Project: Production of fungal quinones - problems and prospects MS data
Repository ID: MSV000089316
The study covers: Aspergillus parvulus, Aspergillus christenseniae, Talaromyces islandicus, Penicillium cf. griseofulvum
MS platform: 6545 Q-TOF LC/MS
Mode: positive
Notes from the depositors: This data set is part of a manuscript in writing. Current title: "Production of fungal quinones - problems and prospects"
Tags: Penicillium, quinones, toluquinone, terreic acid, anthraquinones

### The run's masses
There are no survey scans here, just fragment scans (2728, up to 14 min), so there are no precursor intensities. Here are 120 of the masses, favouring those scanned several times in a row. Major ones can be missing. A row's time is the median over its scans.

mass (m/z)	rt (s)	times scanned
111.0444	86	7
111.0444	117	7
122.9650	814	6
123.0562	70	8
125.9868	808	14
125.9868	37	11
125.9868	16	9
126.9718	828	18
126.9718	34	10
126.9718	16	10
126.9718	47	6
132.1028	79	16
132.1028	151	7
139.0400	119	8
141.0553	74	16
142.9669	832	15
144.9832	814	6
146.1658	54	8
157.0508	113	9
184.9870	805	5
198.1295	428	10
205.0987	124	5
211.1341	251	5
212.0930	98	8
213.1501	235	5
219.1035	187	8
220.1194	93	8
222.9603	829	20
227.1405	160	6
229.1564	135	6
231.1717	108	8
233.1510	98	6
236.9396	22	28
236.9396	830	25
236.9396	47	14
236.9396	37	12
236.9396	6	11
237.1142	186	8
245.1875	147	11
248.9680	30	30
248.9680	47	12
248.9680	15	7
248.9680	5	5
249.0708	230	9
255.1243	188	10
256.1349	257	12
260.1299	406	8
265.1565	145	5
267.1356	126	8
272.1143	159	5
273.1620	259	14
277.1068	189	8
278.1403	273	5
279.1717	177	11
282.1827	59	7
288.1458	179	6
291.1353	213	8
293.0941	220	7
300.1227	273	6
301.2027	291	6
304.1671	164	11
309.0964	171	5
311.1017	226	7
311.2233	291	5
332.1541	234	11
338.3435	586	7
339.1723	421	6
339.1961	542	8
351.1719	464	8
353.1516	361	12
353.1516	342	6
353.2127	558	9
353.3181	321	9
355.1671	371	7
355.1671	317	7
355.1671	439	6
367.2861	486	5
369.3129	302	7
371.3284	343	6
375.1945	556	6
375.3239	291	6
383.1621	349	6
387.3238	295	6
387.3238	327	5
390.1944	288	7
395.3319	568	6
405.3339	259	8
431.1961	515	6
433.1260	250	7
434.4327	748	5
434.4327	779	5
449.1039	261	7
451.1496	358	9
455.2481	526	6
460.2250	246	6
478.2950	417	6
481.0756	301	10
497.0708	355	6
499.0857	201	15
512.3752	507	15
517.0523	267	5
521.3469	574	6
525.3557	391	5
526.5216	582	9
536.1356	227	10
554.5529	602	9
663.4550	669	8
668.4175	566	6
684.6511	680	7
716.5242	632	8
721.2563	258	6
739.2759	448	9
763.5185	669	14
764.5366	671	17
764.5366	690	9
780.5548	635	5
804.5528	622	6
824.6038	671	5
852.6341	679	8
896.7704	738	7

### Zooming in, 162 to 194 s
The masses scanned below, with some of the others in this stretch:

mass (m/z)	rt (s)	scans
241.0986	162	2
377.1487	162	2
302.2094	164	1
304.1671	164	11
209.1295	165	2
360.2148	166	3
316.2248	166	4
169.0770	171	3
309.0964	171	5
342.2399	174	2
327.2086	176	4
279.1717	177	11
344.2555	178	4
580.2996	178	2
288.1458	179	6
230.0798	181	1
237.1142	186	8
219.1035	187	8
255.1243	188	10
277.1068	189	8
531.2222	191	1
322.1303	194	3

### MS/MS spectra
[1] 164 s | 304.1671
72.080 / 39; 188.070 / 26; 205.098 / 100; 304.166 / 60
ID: C16H21N3O3, [M+H]+: Val-trp or an isomer (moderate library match). CC(C)C(N)C(=O)NC(Cc1c[nH]c2ccccc12)C(=O)O. Class: Organic acids and derivatives > Carboxylic acids and derivatives.
Fragment ions:
- 304.166: C16H22N3O3+ precursor
- 205.098: C11H13N2O2+ (loss of C5H9NO)
- 188.070: C11H10NO2+
- 72.080: C4H10N+

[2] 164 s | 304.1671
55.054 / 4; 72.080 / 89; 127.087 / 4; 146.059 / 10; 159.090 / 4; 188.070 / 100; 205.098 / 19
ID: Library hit: Val-trp; C16H21N3O3; [M+H]+; C(N)(C(=O)NC(Cc1c[nH]c2ccccc12)C(=O)O)C(C)C. No standard was run, so an isomer is possible.
Fragment ions:
- 205.098: C11H13N2O2+ (*NC(Cc1c[nH]c2ccccc12)C(=O)O)
- 188.070: C11H10NO2+ (*C(Cc1c[nH]c2ccccc12)C(=O)O)
- 159.090: C10H11N2+ tryptophan immonium
- 146.059: C9H8NO+
- 127.087: C6H11N2O+
- 72.080: C4H10N+ valine immonium
- 55.054: C4H7+

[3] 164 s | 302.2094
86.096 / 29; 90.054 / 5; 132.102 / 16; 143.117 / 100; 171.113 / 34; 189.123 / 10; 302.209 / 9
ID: C14H28N3O4+; most likely C14H27N3O4 as [M+H]+. No structure assigned.
Chance of each structure for C14H27N3O4 [M+H]+:
- Gly-Ile-Ile, CCC(C)C(NC(=O)C(NC(=O)CN)C(C)CC)C(=O)O 0.17
- Gly-Leu-Ile, CCC(C)C(NC(=O)C(CC(C)C)NC(=O)CN)C(=O)O 0.05
- Gly-Ile-Leu, CCC(C)C(NC(=O)CN)C(=O)NC(CC(C)C)C(=O)O 0.04
- other 0.74
Fragment ions:
- 302.209: C14H28N3O4+ precursor
- 189.123: C8H17N2O3+
- 171.113: C8H15N2O2+
- 143.117: C7H15N2O+
- 132.102: C6H14NO2+
- 86.096: C5H12N+

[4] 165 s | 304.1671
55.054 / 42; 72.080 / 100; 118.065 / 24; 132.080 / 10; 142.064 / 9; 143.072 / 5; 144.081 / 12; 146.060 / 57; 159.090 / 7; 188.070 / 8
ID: [M+H]+ of C16H21N3O3; probably Val-trp, CC(C)C(N)C(=O)NC(Cc1c[nH]c2ccccc12)C(=O)O or a near isomer. Class: Carboxylic acids and derivatives.
Fragment ions:
- 188.070: C11H10NO2+
- 146.060: C9H8NO+
- 144.081: C10H10N+
- 142.064: C10H8N+
- 132.080: C9H10N+
- 118.065: C8H8N+
- 72.080: C4H10N+
- 55.054: C4H7+

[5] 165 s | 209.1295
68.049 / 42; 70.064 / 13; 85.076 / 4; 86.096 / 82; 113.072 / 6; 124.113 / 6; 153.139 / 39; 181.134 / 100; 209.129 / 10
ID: Composition C11H17N2O2+; not identified further. Class: Carboxylic acids and derivatives.
Fragment ions:
- 209.129: C11H17N2O2+ precursor
- 181.134: C10H17N2O+ (loss of CO)
- 153.139: C9H17N2+ (loss of C2O2)
- 124.113: C8H14N+ (loss of C3H3NO2)
- 86.096: C5H12N+
- 85.076: C4H9N2+
- 70.064: C4H8N+
- 68.049: C4H6N+

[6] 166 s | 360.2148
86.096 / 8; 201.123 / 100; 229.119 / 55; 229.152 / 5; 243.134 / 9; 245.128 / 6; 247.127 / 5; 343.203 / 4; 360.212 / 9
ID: C16H30N3O6+; most likely C16H29N3O6 as [M+H]+. No structure assigned.
Fragment ions:
- 360.212: C16H30N3O6+ precursor
- 247.127: C10H19N2O5+
- 245.128: C14H17N2O2+
- 243.134: C11H19N2O4+
- 229.119: C10H17N2O4+
- 201.123: C9H17N2O3+
- 86.096: C5H12N+

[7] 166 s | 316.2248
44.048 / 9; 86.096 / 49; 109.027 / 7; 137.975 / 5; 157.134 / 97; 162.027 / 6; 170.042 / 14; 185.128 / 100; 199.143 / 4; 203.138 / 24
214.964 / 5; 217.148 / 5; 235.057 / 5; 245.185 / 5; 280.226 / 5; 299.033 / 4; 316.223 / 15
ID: C15H30N3O4+; most likely C15H29N3O4 as [M+H]+. No structure assigned.
Chance of each structure for C15H29N3O4 [M+H]+:
- Leu-Ala-Leu, CC(C)CC(N)C(=O)NC(C)C(=O)NC(CC(C)C)C(=O)O 0.06
- Ala-Ile-Ile, CCC(C)C(NC(=O)C(NC(=O)C(C)N)C(C)CC)C(=O)O 0.03
- Ala-Leu-Ile, CCC(C)C(NC(=O)C(CC(C)C)NC(=O)C(C)N)C(=O)O 0.03
- other 0.88
Fragment ions:
- 316.223: C15H30N3O4+ precursor
- 245.185: C12H25N2O3+ (loss of C3H5NO)
- 203.138: C9H19N2O3+
- 199.143: C10H19N2O2+
- 185.128: C9H17N2O2+
- 157.134: C8H17N2O+
- 109.027: C6H5O2+
- 86.096: C5H12N+
- 44.048: C2H6N+

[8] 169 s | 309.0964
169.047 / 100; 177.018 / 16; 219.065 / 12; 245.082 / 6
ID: Ion formula probably C13H18NaO7+. This scan alone may not settle the call.
Fragment ions:
- 219.065: C12H11O4+
- 169.047: C6H10NaO4+

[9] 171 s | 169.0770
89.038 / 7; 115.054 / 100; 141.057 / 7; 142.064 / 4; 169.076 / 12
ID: Norharman, C11H8N2, [M+H]+, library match (level 2). SMILES c1ccc2c(c1)[nH]c1cnccc12.
Fragment ions:
- 169.076: C11H9N2+ precursor
- 142.064: C10H8N+ (loss of HCN)
- 115.054: C9H7+ (loss of C2H2N2)
- 89.038: C7H5+ (loss of C4H4N2)

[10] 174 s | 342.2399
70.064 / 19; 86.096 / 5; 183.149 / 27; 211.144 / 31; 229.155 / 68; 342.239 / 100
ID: Neutral formula C17H31N3O4 ([M+H]+); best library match diprotin A, SMILES CCC(C)C(N)C(=O)N1CCCC1C(=O)NC(C(=O)O)C(C)CC. Isomers are not excluded.
Fragment ions:
- 342.239: C17H32N3O4+ precursor
- 229.155: C11H21N2O3+
- 211.144: C11H19N2O2+
- 183.149: C10H19N2O+
- 86.096: C5H12N+
- 70.064: C4H8N+

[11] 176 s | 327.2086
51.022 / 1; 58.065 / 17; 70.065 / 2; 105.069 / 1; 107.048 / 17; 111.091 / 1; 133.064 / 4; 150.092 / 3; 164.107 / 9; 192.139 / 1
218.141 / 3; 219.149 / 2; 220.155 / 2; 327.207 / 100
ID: Composition C20H27N2O2+; not identified further.
Fragment ions:
- 327.207: C20H27N2O2+ precursor
- 219.149: C13H19N2O+
- 218.141: C13H18N2O+•
- 192.139: C12H18NO+
- 164.107: C10H14NO+
- 133.064: C9H9O+
- 111.091: C6H11N2+
- 107.048: C7H7O+
- 105.069: C8H9+
- 70.065: C4H8N+
- 58.065: C3H8N+
- 51.022: C4H3+

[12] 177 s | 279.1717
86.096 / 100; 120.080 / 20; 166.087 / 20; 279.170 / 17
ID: [M+H]+ of C15H22N2O3; a weak lead is H-Leu-Phe-OH, CC(C)CC(N)C(=O)NC(Cc1ccccc1)C(=O)O or something close to it.
Fragment ions:
- 279.170: C15H23N2O3+ precursor
- 166.087: C9H12NO2+
- 120.080: C8H10N+
- 86.096: C5H12N+

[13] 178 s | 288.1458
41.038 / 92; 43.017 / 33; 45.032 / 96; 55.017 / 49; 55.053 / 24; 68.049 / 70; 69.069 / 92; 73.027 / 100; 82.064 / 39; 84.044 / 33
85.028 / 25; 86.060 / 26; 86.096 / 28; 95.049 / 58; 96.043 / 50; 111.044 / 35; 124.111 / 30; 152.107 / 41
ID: C13H22NO6+; most likely C13H21NO6 as [M+H]+. No structure assigned. Class: Carboxylic acids and derivatives.
Fragment ions:
- 152.107: C9H14NO+
- 124.111: C8H14N+
- 111.044: C6H7O2+
- 96.043: C5H6NO+
- 95.049: C6H7O+
- 86.096: C5H12N+
- 86.060: C4H8NO+
- 85.028: C4H5O2+
- 84.044: C4H6NO+
- 82.064: C5H8N+
- 73.027: C3H5O2+
- 69.069: C5H9+
- 68.049: C4H6N+
- 55.053: C4H7+
- 55.017: C3H3O+
- 45.032: C2H5O+
- 43.017: C2H3O+
- 41.038: C3H5+

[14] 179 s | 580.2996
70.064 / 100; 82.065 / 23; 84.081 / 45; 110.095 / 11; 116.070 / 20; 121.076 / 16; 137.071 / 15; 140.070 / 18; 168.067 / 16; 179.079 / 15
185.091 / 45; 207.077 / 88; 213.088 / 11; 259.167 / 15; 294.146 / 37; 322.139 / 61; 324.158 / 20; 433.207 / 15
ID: C27H42N5O9+; most likely C27H41N5O9 as [M+H]+. No structure assigned.
Fragment ions:
- 433.207: C21H29N4O6+
- 324.158: C20H22NO3+
- 322.139: C15H20N3O5+
- 259.167: C15H21N3O+•
- 213.088: C12H11N3O+•
- 207.077: C10H11N2O3+
- 185.091: C8H13N2O3+
- 140.070: C7H10NO2+
- 137.071: C7H9N2O+
- 121.076: C7H9N2+
- 116.070: C5H10NO2+
- 110.095: C7H12N+
- 84.081: C5H10N+
- 82.065: C5H8N+
- 70.064: C4H8N+

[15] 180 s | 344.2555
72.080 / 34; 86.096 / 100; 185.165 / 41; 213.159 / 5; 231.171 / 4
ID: C17H34N3O4+; most likely C17H33N3O4 as [M+H]+. No structure assigned. Class: Polypeptides.
Chance of each structure for C17H33N3O4 [M+H]+:
- Val-Ile-Ile, CCC(C)C(NC(=O)C(NC(=O)C(N)C(C)C)C(C)CC)C(=O)O 0.06
- Val-Ile-Leu, CCC(C)C(NC(=O)C(N)C(C)C)C(=O)NC(CC(C)C)C(=O)O 0.04
- Val-Leu-Ile, CCC(C)C(NC(=O)C(CC(C)C)NC(=O)C(N)C(C)C)C(=O)O 0.03
- other 0.87
Fragment ions:
- 231.171: C11H23N2O3+
- 213.159: C11H21N2O2+
- 185.165: C10H21N2O+
- 86.096: C5H12N+
- 72.080: C4H10N+

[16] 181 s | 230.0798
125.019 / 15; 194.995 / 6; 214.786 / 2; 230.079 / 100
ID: Ion formula probably C11H13NNaO3+. This scan alone may not settle the call.

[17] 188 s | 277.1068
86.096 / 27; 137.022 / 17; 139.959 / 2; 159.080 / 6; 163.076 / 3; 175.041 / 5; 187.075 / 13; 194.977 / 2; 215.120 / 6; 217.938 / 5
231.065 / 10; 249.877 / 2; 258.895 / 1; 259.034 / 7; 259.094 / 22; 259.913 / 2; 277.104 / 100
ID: Mass differences fit H2O to 259.094. Low-mass fragments fit 86.096 C5H12N+. Commonly read as 86.096 (leucine or isoleucine immonium), though other structures fit. Formula: undetermined. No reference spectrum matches.

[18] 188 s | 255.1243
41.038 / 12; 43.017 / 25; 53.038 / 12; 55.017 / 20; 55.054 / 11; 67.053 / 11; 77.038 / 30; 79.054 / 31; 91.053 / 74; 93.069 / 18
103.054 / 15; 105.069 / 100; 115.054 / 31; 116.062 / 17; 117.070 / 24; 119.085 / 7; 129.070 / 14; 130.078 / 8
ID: C13H19O5+; most likely C13H18O5 as [M+H]+. No structure assigned.
Fragment ions:
- 129.070: C10H9+
- 119.085: C9H11+
- 117.070: C9H9+
- 116.062: C9H8+•
- 115.054: C9H7+
- 105.069: C8H9+
- 103.054: C8H7+
- 93.069: C7H9+
- 91.053: C7H7+
- 79.054: C6H7+
- 77.038: C6H5+
- 67.053: C5H7+
- 55.054: C4H7+
- 55.017: C3H3O+
- 53.038: C4H5+
- 43.017: C2H3O+
- 41.038: C3H5+

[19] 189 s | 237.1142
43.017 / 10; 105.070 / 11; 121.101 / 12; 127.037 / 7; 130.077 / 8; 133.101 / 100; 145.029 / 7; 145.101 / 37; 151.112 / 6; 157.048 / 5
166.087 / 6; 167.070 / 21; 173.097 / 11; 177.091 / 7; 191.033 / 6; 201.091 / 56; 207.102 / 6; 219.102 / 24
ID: Comes out with scan 18, and the two masses fit one molecule, C13H18O5, as [M+H]+ there and [M+H-H2O]+ here. That would make the ion C13H17O4+.
Fragment ions:
- 219.102: C13H15O3+ (loss of H2O)
- 207.102: C12H15O3+ (loss of CH2O)
- 201.091: C13H13O2+ (loss of 2 H2O)
- 177.091: C11H13O2+ (loss of C2H4O2)
- 173.097: C12H13O+ (loss of CH2O2 + H2O)
- 167.070: C9H11O3+ (loss of C4H6O)
- 151.112: C10H15O+ (loss of C3H2O3)
- 145.101: C11H13+ (loss of C2H4O4)
- 133.101: C10H13+
- 121.101: C9H13+
- 105.070: C8H9+
- 43.017: C2H3O+

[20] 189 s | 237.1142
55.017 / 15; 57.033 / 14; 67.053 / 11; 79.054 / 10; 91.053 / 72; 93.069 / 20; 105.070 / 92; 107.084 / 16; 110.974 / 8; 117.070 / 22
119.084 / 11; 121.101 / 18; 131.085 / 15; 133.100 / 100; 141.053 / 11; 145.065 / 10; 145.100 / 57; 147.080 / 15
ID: Elutes with scan 18, and the two masses fit one molecule, C13H18O5, as [M+H]+ there and [M+H-H2O]+ here. That would make the ion C13H17O4+.
Fragment ions:
- 147.080: C10H11O+ (loss of C3H6O3)
- 145.100: C11H13+ (loss of C2H4O4)
- 145.065: C10H9O+ (loss of C3H8O3)
- 133.100: C10H13+
- 131.085: C10H11+
- 121.101: C9H13+
- 119.084: C9H11+
- 117.070: C9H9+
- 105.070: C8H9+
- 93.069: C7H9+
- 91.053: C7H7+
- 79.054: C6H7+
- 57.033: C3H5O+
- 55.017: C3H3O+

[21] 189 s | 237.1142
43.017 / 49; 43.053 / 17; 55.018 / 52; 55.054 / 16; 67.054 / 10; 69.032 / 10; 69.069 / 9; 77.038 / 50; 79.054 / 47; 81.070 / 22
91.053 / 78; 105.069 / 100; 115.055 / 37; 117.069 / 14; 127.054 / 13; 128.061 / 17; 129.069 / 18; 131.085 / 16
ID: Comes out with scan 18, and the two masses fit one molecule, C13H18O5, as [M+H]+ there and [M+H-H2O]+ here. The ion is then C13H17O4+.
Fragment ions:
- 131.085: C10H11+
- 129.069: C10H9+
- 128.061: C10H8+•
- 127.054: C10H7+
- 117.069: C9H9+
- 105.069: C8H9+
- 91.053: C7H7+
- 81.070: C6H9+
- 79.054: C6H7+
- 77.038: C6H5+
- 69.069: C5H9+
- 67.054: C5H7+
- 55.054: C4H7+
- 55.018: C3H3O+
- 43.053: C3H7+
- 43.017: C2H3O+

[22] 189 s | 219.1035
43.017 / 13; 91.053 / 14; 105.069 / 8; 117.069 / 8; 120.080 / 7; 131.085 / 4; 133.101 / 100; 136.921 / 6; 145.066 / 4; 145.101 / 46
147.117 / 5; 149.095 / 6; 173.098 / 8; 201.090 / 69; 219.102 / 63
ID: Comes out with scan 18, and together they fit one molecule, C13H18O5, as [M+H]+ there and [M+H-2H2O]+ here. That would make the ion C13H15O3+.
Fragment ions:
- 219.102: C13H15O3+ precursor
- 201.090: C13H13O2+ (loss of H2O)
- 149.095: C10H13O+ (loss of C3H2O2)
- 147.117: C11H15+ (loss of C2O3)
- 145.101: C11H13+ (loss of C2H2O3)
- 133.101: C10H13+ (loss of C3H2O3)
- 131.085: C10H11+ (loss of C3H4O3)
- 117.069: C9H9+
- 105.069: C8H9+
- 91.053: C7H7+
- 43.017: C2H3O+

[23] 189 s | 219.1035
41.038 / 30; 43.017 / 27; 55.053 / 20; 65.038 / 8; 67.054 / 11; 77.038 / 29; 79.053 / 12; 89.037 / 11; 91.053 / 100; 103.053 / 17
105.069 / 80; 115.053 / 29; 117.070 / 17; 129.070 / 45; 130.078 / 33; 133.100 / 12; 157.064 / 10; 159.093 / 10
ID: Comes out with scan 18, and together they fit one molecule, C13H18O5, as [M+H]+ there and [M+H-2H2O]+ here. The ion is then C13H15O3+.
Fragment ions:
- 157.064: C11H9O+ (loss of C2H6O2)
- 130.078: C10H10+•
- 129.070: C10H9+ (loss of C3H6O3)
- 117.070: C9H9+
- 115.053: C9H7+
- 105.069: C8H9+
- 103.053: C8H7+
- 91.053: C7H7+
- 79.053: C6H7+
- 77.038: C6H5+
- 67.054: C5H7+
- 65.038: C5H5+
- 55.053: C4H7+
- 43.017: C2H3O+
- 41.038: C3H5+

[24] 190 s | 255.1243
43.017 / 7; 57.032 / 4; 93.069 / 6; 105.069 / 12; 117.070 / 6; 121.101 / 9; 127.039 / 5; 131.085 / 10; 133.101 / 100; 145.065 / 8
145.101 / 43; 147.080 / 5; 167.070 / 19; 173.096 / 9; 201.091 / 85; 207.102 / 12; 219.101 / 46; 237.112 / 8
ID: C13H19O5+; most likely C13H18O5 as [M+H]+. No structure assigned.
Fragment ions:
- 237.112: C13H17O4+ (loss of H2O)
- 219.101: C13H15O3+ (loss of 2 H2O)
- 207.102: C12H15O3+ (loss of CH4O2)
- 201.091: C13H13O2+ (loss of 3 H2O)
- 173.096: C12H13O+
- 167.070: C9H11O3+ (loss of C4H8O2)
- 147.080: C10H11O+
- 145.101: C11H13+
- 145.065: C10H9O+
- 133.101: C10H13+
- 131.085: C10H11+
- 127.039: C6H7O3+
- 121.101: C9H13+
- 117.070: C9H9+
- 105.069: C8H9+
- 93.069: C7H9+
- 57.032: C3H5O+

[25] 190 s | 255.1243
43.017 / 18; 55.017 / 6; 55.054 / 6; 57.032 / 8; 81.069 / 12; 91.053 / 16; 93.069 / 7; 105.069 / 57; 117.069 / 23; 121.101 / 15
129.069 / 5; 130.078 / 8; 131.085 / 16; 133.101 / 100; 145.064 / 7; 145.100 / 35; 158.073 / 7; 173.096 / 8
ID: C13H19O5+; most likely C13H18O5 as [M+H]+. No structure assigned.
Fragment ions:
- 173.096: C12H13O+
- 145.100: C11H13+
- 145.064: C10H9O+
- 133.101: C10H13+
- 131.085: C10H11+
- 129.069: C10H9+
- 121.101: C9H13+
- 117.069: C9H9+
- 105.069: C8H9+
- 93.069: C7H9+
- 91.053: C7H7+
- 81.069: C6H9+
- 57.032: C3H5O+
- 55.054: C4H7+
- 55.017: C3H3O+

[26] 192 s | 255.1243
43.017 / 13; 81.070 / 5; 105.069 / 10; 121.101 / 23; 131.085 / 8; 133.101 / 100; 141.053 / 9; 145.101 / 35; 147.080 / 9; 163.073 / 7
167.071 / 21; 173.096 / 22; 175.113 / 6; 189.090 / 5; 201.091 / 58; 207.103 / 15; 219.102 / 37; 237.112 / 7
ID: C13H19O5+; most likely C13H18O5 as [M+H]+. No structure assigned.
Fragment ions:
- 237.112: C13H17O4+ (loss of H2O)
- 219.102: C13H15O3+ (loss of 2 H2O)
- 201.091: C13H13O2+ (loss of 3 H2O)
- 189.090: C12H13O2+
- 173.096: C12H13O+
- 147.080: C10H11O+
- 145.101: C11H13+
- 141.053: C7H9O3+
- 133.101: C10H13+
- 131.085: C10H11+
- 121.101: C9H13+
- 105.069: C8H9+
- 81.070: C6H9+
- 43.017: C2H3O+

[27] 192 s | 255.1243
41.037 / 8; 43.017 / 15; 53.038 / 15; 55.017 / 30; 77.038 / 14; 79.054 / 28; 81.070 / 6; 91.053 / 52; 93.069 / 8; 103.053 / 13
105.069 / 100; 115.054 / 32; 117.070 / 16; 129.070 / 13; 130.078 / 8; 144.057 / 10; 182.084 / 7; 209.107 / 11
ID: C13H19O5+; most likely C13H18O5 as [M+H]+. No structure assigned.
Fragment ions:
- 144.057: C10H8O+•
- 129.070: C10H9+
- 117.070: C9H9+
- 115.054: C9H7+
- 105.069: C8H9+
- 103.053: C8H7+
- 93.069: C7H9+
- 91.053: C7H7+
- 81.070: C6H9+
- 79.054: C6H7+
- 77.038: C6H5+
- 55.017: C3H3O+
- 53.038: C4H5+
- 43.017: C2H3O+

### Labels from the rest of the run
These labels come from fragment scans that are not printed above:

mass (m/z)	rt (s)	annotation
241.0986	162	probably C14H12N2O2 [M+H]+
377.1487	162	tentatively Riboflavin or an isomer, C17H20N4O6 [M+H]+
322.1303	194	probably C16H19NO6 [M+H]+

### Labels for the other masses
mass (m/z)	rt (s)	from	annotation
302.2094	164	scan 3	probably C14H27N3O4 [M+H]+
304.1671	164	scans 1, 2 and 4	putatively Val-trp, C16H21N3O3 [M+H]+
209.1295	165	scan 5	C11H17N2O2+
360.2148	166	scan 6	probably C16H29N3O6 [M+H]+
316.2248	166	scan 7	probably C15H29N3O4 [M+H]+
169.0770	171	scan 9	putatively Norharman, C11H8N2 [M+H]+
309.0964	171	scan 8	tentatively C13H18NaO7+
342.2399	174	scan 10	putatively diprotin A or an isomer, C17H31N3O4 [M+H]+
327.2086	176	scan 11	C20H27N2O2+
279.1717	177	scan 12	tentatively H-Leu-Phe-OH or an isomer, C15H22N2O3 [M+H]+
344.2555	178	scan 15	probably C17H33N3O4 [M+H]+
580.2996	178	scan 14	probably C27H41N5O9 [M+H]+
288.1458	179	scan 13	probably C13H21NO6 [M+H]+
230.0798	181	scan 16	tentatively C11H13NNaO3+
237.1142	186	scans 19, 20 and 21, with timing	probably [M+H-H2O]+ of the molecule that gives 255.1243 (C13H18O5)
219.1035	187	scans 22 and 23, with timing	probably [M+H-2H2O]+ of the molecule that gives 255.1243 (C13H18O5)
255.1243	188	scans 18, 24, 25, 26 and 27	probably C13H18O5 [M+H]+
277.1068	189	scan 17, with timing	probably [M+Na]+ of the molecule that gives 255.1243 (C13H18O5)
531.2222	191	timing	probably [2M+Na]+ of the molecule that gives 255.1243 (C13H18O5)

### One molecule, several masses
- At 188 s, 5 masses probably come from one molecule, C13H18O5: 255.1243 [M+H]+, 277.1068 [M+Na]+, 237.1142 [M+H-H2O]+, 219.1035 [M+H-2H2O]+ and 531.2222 [2M+Na]+.